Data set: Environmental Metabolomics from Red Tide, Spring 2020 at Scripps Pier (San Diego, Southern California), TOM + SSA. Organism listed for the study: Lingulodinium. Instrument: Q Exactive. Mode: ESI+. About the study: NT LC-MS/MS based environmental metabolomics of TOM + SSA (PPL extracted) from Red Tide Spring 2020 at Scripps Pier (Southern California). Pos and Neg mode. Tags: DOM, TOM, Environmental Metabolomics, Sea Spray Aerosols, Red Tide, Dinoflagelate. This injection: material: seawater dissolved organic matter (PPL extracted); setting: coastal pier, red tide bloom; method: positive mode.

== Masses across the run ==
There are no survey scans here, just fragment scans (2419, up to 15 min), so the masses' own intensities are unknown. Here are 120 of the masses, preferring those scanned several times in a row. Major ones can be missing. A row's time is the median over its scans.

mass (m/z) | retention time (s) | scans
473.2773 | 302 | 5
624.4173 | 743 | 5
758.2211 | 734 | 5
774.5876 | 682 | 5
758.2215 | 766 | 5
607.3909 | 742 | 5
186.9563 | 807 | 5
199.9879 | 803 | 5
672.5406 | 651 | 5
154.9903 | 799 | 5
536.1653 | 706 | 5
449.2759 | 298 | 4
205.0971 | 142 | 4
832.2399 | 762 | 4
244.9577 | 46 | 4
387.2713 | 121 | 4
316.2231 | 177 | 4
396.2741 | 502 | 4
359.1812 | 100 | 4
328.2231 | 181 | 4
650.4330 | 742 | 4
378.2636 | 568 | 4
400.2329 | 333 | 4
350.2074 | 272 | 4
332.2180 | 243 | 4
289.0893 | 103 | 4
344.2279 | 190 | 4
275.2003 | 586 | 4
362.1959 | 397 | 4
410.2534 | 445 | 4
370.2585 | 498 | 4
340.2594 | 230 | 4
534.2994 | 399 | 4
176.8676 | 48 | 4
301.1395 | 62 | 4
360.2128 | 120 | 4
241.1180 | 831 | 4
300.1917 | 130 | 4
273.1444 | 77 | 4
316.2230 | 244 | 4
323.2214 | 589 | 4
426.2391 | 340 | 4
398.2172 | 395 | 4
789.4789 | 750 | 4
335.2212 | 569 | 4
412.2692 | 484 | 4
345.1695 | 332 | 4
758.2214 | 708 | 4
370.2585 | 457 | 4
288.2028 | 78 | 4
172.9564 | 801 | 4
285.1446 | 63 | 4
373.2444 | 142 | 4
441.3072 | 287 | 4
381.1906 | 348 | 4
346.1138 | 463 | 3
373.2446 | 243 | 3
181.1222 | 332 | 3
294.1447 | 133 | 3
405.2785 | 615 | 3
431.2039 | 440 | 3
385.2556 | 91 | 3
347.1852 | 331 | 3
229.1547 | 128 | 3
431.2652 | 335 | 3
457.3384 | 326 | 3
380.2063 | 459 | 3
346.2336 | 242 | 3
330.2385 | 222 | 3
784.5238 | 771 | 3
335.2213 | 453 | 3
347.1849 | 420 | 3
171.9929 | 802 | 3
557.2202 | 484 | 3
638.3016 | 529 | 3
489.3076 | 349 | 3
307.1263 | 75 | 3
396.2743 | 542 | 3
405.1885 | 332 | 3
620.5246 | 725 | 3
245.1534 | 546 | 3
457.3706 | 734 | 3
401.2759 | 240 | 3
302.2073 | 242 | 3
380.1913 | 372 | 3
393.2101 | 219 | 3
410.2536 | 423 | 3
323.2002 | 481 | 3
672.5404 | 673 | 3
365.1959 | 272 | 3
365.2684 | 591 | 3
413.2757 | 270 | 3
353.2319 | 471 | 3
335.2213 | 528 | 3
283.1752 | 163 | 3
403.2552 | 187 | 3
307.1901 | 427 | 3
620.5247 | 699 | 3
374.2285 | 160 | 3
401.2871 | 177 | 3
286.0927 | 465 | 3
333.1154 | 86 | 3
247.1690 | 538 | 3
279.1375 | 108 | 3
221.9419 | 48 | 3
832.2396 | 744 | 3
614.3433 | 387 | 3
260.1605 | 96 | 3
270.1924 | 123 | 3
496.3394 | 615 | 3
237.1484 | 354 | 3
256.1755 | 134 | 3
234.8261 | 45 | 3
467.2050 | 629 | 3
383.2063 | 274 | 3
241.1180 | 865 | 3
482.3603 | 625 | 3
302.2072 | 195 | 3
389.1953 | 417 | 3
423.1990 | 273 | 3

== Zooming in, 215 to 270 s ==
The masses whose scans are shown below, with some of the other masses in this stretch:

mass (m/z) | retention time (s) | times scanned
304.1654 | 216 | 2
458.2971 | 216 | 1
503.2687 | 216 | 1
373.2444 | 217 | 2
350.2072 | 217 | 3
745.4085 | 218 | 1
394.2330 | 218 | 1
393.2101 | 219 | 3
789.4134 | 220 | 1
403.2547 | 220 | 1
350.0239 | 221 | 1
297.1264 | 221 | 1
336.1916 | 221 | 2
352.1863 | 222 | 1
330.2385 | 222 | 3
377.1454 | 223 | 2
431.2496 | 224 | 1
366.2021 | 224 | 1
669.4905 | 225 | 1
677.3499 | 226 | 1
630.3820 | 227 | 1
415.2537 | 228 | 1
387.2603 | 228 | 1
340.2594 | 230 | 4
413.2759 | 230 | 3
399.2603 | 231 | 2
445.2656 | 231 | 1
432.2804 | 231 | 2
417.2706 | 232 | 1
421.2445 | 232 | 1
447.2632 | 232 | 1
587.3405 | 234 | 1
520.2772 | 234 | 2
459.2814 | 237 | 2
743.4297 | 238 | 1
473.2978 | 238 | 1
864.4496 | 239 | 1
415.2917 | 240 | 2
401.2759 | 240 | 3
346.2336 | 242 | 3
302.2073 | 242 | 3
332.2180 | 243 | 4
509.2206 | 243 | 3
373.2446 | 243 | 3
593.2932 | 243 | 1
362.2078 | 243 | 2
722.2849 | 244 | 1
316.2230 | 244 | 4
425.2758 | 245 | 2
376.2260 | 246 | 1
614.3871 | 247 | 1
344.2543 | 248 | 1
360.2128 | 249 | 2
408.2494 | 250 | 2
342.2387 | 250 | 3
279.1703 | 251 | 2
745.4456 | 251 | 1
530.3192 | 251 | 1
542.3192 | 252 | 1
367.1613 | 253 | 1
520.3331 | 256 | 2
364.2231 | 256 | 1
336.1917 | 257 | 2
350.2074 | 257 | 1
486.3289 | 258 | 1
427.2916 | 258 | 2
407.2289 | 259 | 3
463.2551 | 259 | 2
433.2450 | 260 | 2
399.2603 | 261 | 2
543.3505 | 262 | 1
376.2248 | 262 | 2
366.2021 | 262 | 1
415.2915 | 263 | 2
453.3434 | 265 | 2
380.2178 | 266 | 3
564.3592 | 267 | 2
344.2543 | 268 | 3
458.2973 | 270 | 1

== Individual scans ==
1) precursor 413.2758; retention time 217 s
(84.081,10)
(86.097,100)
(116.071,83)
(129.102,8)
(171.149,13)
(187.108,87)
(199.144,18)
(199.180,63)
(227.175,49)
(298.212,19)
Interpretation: C20H37N4O5+; most likely C20H36N4O5 as [M+H]+. No structure assigned. Class: Polypeptides.
Structure candidates for C20H36N4O5 [M+H]+, most likely first: CC(C)CC(N)C(=O)NC(CC(C)C)C(=O)NC(C)C(=O)N1CCCC1C(=O)O: 0.18; CCC(C)C(N)C(=O)NC(CC(C)C)C(=O)NC(C)C(=O)N1CCCC1C(=O)O: 0.04; CCC(C)C(NC(=O)C(N)CC(C)C)C(=O)NC(C)C(=O)N1CCCC1C(=O)O (in silico): 0.04; not listed: 0.74

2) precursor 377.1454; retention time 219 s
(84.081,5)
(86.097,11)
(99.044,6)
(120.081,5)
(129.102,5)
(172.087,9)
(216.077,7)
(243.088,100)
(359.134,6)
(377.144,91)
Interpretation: Level 3: C17H20N4O6 | [M+H]+ | Riboflavin or isomer | Cc1cc2nc3c(O)nc(=O)nc-3n(CC(O)C(O)C(O)CO)c2cc1C. Class: Pteridines and derivatives.

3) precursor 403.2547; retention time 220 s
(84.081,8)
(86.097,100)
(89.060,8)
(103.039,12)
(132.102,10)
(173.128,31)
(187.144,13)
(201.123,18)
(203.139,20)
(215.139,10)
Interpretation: Best ion formula, uncertain: C18H35N4O6+.

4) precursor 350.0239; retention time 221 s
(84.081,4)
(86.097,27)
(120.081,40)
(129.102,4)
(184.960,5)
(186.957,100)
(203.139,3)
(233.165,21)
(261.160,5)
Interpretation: Low-mass fragments fit 120.081 C8H10N+, 86.097 C5H12N+.

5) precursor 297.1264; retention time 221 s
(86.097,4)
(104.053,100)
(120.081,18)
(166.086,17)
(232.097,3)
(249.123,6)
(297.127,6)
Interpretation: Formula C14H20N2O3S, ion [M+H]+. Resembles H-Met-Phe-OH (C(N)(CCSC)C(=O)NC(Cc1ccccc1)C(=O)O) but not peak for peak; possibly an isomer. Class: Organic acids and derivatives / Carboxylic acids and derivatives.

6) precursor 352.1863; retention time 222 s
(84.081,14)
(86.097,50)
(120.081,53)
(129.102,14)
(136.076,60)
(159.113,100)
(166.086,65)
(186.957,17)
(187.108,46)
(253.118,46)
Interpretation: [M+H]+ of C17H25N3O5; a weak lead is Val-Ser-Phe, CC(C)C(N)C(=O)NC(CO)C(=O)NC(Cc1ccccc1)C(=O)O or something close to it. Class: Polypeptides.

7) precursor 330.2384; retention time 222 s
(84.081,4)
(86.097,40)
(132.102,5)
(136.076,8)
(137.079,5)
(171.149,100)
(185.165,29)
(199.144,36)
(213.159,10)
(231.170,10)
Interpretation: C16H32N3O4+; most likely C16H31N3O4 as [M+H]+. No structure assigned.
Structure candidates for C16H31N3O4 [M+H]+, most likely first: Val-Val-Ile, CCC(C)C(NC(=O)C(NC(=O)C(N)C(C)C)C(C)C)C(=O)O: 0.25; Val-Val-Leu, CC(C)CC(NC(=O)C(NC(=O)C(N)C(C)C)C(C)C)C(=O)O: 0.16; not listed: 0.59

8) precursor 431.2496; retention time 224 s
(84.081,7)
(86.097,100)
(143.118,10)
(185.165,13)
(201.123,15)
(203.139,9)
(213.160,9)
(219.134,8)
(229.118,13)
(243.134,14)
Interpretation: C19H35N4O7+; most likely C19H34N4O7 as [M+H]+. No structure assigned.

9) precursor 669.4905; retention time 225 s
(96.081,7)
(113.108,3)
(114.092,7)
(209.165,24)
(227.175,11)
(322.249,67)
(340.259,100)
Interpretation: Low-mass fragments fit 114.092 C6H12NO+, 96.081 C6H10N+.

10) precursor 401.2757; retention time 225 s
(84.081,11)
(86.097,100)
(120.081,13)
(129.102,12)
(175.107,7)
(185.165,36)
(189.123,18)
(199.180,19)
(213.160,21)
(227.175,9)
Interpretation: C19H37N4O5+; most likely C19H36N4O5 as [M+H]+. No structure assigned. Class: Polypeptides.

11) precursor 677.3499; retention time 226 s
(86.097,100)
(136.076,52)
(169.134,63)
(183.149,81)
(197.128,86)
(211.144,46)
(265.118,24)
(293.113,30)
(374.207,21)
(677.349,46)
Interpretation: Low-mass fragments fit 169.134 C9H17N2O+, 136.076 C8H10NO+, 86.097 C5H12N+. Ranked ion formulas (unconfirmed): C32H49N6O10+ 0.09.

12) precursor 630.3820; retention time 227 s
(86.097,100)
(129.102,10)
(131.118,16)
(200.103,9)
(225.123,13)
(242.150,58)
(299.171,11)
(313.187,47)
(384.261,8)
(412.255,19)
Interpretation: C28H52N7O9+; most likely C28H51N7O9 as [M+H]+. No structure assigned. Class: Polypeptides.

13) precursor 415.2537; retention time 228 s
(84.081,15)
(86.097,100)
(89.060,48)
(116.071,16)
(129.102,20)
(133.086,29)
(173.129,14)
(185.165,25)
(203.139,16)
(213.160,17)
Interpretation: Low-mass fragments fit 133.086 C6H13O3+, 129.102 C6H13N2O+, 116.071 C5H10NO2+, 89.060 C4H9O2+, 86.097 C5H12N+.

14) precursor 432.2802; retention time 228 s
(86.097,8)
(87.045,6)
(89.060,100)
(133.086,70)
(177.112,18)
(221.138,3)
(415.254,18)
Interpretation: Mass differences fit NH3 to 415.254. Likely Nonaethylene glycol, OCCOCCOCCOCCOCCOCCOCCOCCOCCO (C18H38O10, [M+NH4]+). Class: Organooxygen compounds.
Structure candidates for C18H38O10 [M+NH4]+, most likely first: Nonaethylene glycol, OCCOCCOCCOCCOCCOCCOCCOCCOCCO: 0.88; not listed: 0.12

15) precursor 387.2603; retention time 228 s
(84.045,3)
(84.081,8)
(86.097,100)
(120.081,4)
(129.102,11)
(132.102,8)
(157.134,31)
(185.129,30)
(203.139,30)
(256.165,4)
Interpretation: C18H35N4O5+; most likely C18H34N4O5 as [M+H]+. No structure assigned. Class: Polypeptides.
Structure candidates for C18H34N4O5 [M+H]+, most likely first: CCC(C)C(N)C(=O)NC(C)C(=O)NC(C)C(=O)NC(C(=O)O)C(C)CC: 0.05; CC(C)CC(N)C(=O)NC(C)C(=O)NC(C)C(=O)NC(CC(C)C)C(=O)O (in silico): 0.04; CC(C)CC(NC(=O)C(C)NC(=O)C(CC(C)C)NC(=O)C(C)N)C(=O)O: 0.04; not listed: 0.87

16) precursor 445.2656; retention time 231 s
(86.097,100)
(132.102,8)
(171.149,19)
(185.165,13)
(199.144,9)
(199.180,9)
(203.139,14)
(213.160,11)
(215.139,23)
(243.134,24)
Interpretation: C20H37N4O7+; most likely C20H36N4O7 as [M+H]+. No structure assigned.

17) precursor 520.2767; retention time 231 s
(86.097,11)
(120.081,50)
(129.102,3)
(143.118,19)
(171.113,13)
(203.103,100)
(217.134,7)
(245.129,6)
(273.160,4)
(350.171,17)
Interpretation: C25H38N5O7+; most likely C25H37N5O7 as [M+H]+. No structure assigned. Class: Polypeptides.

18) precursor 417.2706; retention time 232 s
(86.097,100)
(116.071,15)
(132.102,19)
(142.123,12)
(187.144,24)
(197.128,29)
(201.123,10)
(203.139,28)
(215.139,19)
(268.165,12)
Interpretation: C19H37N4O6+; most likely C19H36N4O6 as [M+H]+. No structure assigned. Class: Polypeptides.

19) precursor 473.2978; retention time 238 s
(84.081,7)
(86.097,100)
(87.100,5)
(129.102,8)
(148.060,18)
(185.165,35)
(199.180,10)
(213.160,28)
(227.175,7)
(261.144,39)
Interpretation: C22H41N4O7+; most likely C22H40N4O7 as [M+H]+. No structure assigned.

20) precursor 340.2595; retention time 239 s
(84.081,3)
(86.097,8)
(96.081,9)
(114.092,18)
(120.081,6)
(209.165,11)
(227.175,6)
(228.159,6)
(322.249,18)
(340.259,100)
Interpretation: Best ion formula, uncertain: C18H34N3O3+.
Structure candidates for C18H33N3O3 [M+H]+, most likely first: O=C1CCCCCNC(=O)CCCCCNC(=O)CCCCCN1: 0.38; not listed: 0.62

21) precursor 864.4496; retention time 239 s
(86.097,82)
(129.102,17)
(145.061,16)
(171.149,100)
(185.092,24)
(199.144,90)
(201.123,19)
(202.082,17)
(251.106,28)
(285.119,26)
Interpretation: Low-mass fragments fit 171.149 C9H19N2O+, 145.061 C5H9N2O3+, 129.102 C6H13N2O+, 86.097 C5H12N+.

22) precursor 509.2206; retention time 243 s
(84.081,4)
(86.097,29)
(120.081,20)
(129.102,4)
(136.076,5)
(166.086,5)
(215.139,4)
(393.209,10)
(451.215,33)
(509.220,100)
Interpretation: Low-mass fragments fit 136.076 C8H10NO+, 129.102 C6H13N2O+, 120.081 C8H10N+, 86.097 C5H12N+, 84.081 C5H10N+.

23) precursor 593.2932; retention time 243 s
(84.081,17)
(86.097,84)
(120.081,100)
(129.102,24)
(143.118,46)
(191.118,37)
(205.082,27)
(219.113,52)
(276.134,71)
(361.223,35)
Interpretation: Best ion formula, uncertain: C27H41N6O9+.

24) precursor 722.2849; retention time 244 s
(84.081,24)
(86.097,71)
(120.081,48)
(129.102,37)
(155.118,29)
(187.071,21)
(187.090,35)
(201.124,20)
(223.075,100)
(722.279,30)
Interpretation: Low-mass fragments fit 155.118 C8H15N2O+, 129.102 C6H13N2O+, 120.081 C8H10N+, 86.097 C5H12N+, 84.081 C5H10N+.

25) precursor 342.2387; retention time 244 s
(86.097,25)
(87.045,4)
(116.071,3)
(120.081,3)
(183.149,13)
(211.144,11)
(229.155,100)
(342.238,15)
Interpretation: [M+H]+ of diprotin A (C17H31N3O4); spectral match. C(C)C(C)C(N)C(=O)N1CCCC1C(=O)NC(C(=O)O)C(C)CC Stereochemistry is not determined. (Carboxylic acids and derivatives)

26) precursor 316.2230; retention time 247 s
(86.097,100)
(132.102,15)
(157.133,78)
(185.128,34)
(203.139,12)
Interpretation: C15H30N3O4+; most likely C15H29N3O4 as [M+H]+. No structure assigned.
Structure candidates for C15H29N3O4 [M+H]+, most likely first: Ala-Ile-Ile, CCC(C)C(NC(=O)C(NC(=O)C(C)N)C(C)CC)C(=O)O: 0.08; Ala-Ile-Leu, CCC(C)C(NC(=O)C(C)N)C(=O)NC(CC(C)C)C(=O)O: 0.06; Ala-Leu-Ile, CCC(C)C(NC(=O)C(CC(C)C)NC(=O)C(C)N)C(=O)O: 0.05; Ala-Leu-Leu, CC(C)CC(NC(=O)C(CC(C)C)NC(=O)C(C)N)C(=O)O: 0.03; not listed: 0.78

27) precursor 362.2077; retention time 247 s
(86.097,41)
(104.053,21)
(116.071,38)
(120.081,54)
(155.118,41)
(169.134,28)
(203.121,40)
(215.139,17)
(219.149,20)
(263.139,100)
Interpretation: C19H28N3O4+; most likely C19H27N3O4 as [M+H]+. No structure assigned.
Structure candidates for C19H27N3O4 [M+H]+, most likely first: Val-Pro-Phe, CC(C)C(N)C(=O)N1CCCC1C(=O)NC(Cc1ccccc1)C(=O)O: 0.49; Val-Phe-Pro, CC(C)C(N)C(=O)NC(Cc1ccccc1)C(=O)N1CCCC1C(=O)O: 0.04; Phe-Pro-Val, CC(C)C(NC(=O)C1CCCN1C(=O)C(N)Cc1ccccc1)C(=O)O: 0.04; not listed: 0.43

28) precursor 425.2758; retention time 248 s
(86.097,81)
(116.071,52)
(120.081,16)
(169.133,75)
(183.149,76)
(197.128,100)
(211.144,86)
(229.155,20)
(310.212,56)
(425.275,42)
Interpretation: C21H37N4O5+; most likely C21H36N4O5 as [M+H]+. No structure assigned.
Structure candidates for C21H36N4O5 [M+H]+, most likely first: CC(C)CC(N)C(=O)N1CCCC1C(=O)NC(C(=O)N1CCCC1C(=O)O)C(C)C (in silico): 0.14; CCC(C)C(N)C(=O)N1CCCC1C(=O)NC(C(=O)N1CCCC1C(=O)O)C(C)C (in silico): 0.04; not listed: 0.82

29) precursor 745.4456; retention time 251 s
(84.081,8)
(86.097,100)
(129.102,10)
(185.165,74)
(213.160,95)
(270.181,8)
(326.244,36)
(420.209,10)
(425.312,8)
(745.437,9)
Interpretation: Low-mass fragments fit 129.102 C6H13N2O+, 86.097 C5H12N+, 84.081 C5H10N+.

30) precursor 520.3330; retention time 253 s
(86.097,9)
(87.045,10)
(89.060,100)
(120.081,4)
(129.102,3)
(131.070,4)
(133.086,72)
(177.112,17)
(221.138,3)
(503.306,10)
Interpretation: The ion is C22H50NO12+. Class: Organooxygen compounds.

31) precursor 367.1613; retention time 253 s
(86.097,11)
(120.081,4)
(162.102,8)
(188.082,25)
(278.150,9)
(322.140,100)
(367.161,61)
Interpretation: Mass differences fit CH3NO to 322.140. Best ion formula, uncertain: C16H23N4O6+.

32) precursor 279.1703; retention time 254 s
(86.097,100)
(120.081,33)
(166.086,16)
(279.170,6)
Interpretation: The ion is C15H23N2O3+. Class: Carboxylic acids and derivatives. May be an in-source fragment.

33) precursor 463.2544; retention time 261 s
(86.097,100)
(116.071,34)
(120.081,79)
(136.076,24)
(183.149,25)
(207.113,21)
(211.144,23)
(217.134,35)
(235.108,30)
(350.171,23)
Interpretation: C23H35N4O6+; most likely C23H34N4O6 as [M+H]+. No structure assigned. Class: Polypeptides.
Structure candidates for C23H34N4O6 [M+H]+, most likely first: CC(C)CC(N)C(=O)N1CCCC1C(=O)NC(Cc1ccccc1)C(=O)NC(CO)C(=O)O (in silico): 0.15; CCC(C)C(N)C(=O)N1CCCC1C(=O)NC(Cc1ccccc1)C(=O)NC(CO)C(=O)O (in silico): 0.07; not listed: 0.78

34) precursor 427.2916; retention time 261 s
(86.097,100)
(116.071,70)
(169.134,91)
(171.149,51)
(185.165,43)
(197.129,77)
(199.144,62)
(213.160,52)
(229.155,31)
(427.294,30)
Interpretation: C21H39N4O5+; most likely C21H38N4O5 as [M+H]+. No structure assigned.

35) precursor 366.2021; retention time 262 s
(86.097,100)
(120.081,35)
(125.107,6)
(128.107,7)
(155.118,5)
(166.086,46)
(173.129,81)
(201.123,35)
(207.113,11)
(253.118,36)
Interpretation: C18H28N3O5+; most likely C18H27N3O5 as [M+H]+. No structure assigned. Class: Polypeptides.
Structure candidates for C18H27N3O5 [M+H]+, most likely first: Ile-Ser-Phe, CCC(C)C(N)C(=O)NC(CO)C(=O)NC(Cc1ccccc1)C(=O)O: 0.50; Leu-Ser-Phe, CC(C)CC(N)C(=O)NC(CO)C(=O)NC(Cc1ccccc1)C(=O)O: 0.12; not listed: 0.38

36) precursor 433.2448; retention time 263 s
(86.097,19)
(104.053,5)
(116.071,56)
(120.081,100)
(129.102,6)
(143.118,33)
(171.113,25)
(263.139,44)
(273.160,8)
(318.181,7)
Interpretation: C22H33N4O5+; most likely C22H32N4O5 as [M+H]+. No structure assigned. Class: Polypeptides.
Structure candidates for C22H32N4O5 [M+H]+, most likely first: CC(N)C(=O)NC(C(=O)NC(Cc1ccccc1)C(=O)N1CCCC1C(=O)O)C(C)C (in silico): 0.14; not listed: 0.86

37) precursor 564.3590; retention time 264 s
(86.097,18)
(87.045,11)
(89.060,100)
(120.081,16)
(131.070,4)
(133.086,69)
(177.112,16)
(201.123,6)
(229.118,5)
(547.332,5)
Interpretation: The ion is C24H54NO13+. Class: Organooxygen compounds.

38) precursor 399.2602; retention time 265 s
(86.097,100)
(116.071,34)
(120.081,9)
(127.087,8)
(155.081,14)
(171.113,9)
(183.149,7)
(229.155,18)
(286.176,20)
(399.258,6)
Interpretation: C19H35N4O5+; most likely C19H34N4O5 as [M+H]+. No structure assigned. Class: Polypeptides.

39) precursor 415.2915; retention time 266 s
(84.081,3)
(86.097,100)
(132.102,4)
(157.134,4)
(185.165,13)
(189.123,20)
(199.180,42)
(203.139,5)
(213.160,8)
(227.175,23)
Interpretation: C20H39N4O5+; most likely C20H38N4O5 as [M+H]+. No structure assigned. Class: Polypeptides.

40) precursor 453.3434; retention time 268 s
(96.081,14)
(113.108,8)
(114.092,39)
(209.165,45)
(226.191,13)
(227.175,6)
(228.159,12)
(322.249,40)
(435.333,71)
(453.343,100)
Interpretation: The ion is C24H45N4O4+. Class: Lactams.

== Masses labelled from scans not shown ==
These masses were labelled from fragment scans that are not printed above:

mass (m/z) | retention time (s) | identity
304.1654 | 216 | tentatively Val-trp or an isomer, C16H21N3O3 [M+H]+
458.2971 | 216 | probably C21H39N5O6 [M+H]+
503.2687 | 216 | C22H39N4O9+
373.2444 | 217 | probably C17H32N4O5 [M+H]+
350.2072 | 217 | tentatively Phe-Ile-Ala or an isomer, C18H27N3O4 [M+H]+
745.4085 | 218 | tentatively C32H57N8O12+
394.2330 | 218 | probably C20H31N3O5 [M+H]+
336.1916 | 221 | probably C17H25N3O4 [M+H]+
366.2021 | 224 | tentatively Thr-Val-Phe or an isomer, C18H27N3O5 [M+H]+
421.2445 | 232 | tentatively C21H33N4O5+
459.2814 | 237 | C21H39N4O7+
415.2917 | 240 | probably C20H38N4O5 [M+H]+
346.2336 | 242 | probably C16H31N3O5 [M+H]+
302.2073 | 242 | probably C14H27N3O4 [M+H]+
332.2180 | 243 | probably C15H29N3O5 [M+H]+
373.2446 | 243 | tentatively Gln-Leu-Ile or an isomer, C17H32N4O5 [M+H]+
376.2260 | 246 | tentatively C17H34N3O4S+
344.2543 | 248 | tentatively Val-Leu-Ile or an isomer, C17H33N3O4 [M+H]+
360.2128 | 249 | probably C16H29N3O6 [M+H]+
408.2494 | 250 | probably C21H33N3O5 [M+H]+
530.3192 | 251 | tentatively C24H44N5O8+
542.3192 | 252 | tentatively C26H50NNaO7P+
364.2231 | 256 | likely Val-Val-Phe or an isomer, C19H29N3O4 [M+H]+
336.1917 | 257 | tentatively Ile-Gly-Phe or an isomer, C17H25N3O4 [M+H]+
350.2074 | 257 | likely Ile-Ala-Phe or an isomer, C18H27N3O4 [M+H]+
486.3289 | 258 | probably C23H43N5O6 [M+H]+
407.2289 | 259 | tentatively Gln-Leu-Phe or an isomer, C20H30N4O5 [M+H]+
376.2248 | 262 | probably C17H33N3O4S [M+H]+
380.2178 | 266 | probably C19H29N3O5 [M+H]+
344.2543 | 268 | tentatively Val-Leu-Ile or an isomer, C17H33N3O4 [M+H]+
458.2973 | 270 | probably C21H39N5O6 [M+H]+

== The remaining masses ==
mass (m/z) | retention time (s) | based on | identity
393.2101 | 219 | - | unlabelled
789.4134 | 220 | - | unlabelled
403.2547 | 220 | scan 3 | tentatively C18H35N4O6+
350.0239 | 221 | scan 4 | unlabelled
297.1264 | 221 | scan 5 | tentatively H-Met-Phe-OH or an isomer, C14H20N2O3S [M+H]+
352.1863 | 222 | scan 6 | tentatively Val-Ser-Phe or an isomer, C17H25N3O5 [M+H]+
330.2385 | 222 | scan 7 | probably C16H31N3O4 [M+H]+
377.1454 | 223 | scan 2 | tentatively Riboflavin or an isomer, C17H20N4O6 [M+H]+
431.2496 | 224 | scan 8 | probably C19H34N4O7 [M+H]+
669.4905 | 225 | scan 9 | unlabelled
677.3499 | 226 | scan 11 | unlabelled
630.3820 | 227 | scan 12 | probably C28H51N7O9 [M+H]+
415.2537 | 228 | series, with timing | probably [M+H]+ of the molecule that gives 432.2804 (likely Nonaethylene glycol), usually a lab contaminant
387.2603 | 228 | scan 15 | probably C18H34N4O5 [M+H]+
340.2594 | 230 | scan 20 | tentatively C18H34N3O3+
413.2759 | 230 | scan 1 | probably C20H36N4O5 [M+H]+
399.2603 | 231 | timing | probably [M+H-H2O]+ of the molecule that gives 417.2706 (C19H36N4O6)
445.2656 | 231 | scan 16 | probably C20H36N4O7 [M+H]+
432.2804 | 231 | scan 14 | likely Nonaethylene glycol, C18H38O10 [M+NH4]+, usually a lab contaminant
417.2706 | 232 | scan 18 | probably C19H36N4O6 [M+H]+
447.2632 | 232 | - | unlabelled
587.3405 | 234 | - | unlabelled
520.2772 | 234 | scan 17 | probably C25H37N5O7 [M+H]+
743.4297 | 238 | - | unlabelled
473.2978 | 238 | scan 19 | probably C22H40N4O7 [M+H]+
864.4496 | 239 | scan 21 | unlabelled
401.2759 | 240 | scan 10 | probably C19H36N4O5 [M+H]+
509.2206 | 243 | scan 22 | unlabelled
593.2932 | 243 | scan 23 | tentatively C27H41N6O9+
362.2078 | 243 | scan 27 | probably C19H27N3O4 [M+H]+
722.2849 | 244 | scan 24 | unlabelled
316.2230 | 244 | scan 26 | probably C15H29N3O4 [M+H]+
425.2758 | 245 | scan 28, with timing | probably [M+NH4]+ of the molecule that gives 408.2494 (C21H33N3O5)
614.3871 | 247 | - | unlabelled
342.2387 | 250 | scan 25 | putatively diprotin A or an isomer, C17H31N3O4 [M+H]+
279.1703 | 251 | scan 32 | C15H23N2O3+
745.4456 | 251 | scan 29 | unlabelled
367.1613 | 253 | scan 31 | tentatively C16H23N4O6+
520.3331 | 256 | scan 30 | C22H50NO12+, in a PEG-type series, so probably a contaminant
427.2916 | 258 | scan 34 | probably C21H38N4O5 [M+H]+
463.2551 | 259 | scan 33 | probably C23H34N4O6 [M+H]+
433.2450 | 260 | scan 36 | probably C22H32N4O5 [M+H]+
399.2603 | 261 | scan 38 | probably C19H34N4O5 [M+H]+
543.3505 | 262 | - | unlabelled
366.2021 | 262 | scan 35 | probably C18H27N3O5 [M+H]+
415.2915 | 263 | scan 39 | probably C20H38N4O5 [M+H]+
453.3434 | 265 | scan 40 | C24H45N4O4+
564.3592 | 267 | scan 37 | C24H54NO13+, in a PEG-type series, so probably a contaminant

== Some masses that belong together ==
- At 231 s, 2 masses probably come from one molecule, likely Nonaethylene glycol (C18H38O10), usually a lab contaminant: 432.2804 [M+NH4]+ and 415.2537 [M+H]+.
- At 232 s, 2 masses probably come from one molecule, C19H36N4O6: 417.2706 [M+H]+ and 399.2603 [M+H-H2O]+.
- At 250 s, 2 masses probably come from one molecule, C21H33N3O5: 408.2494 [M+H]+ and 425.2758 [M+NH4]+.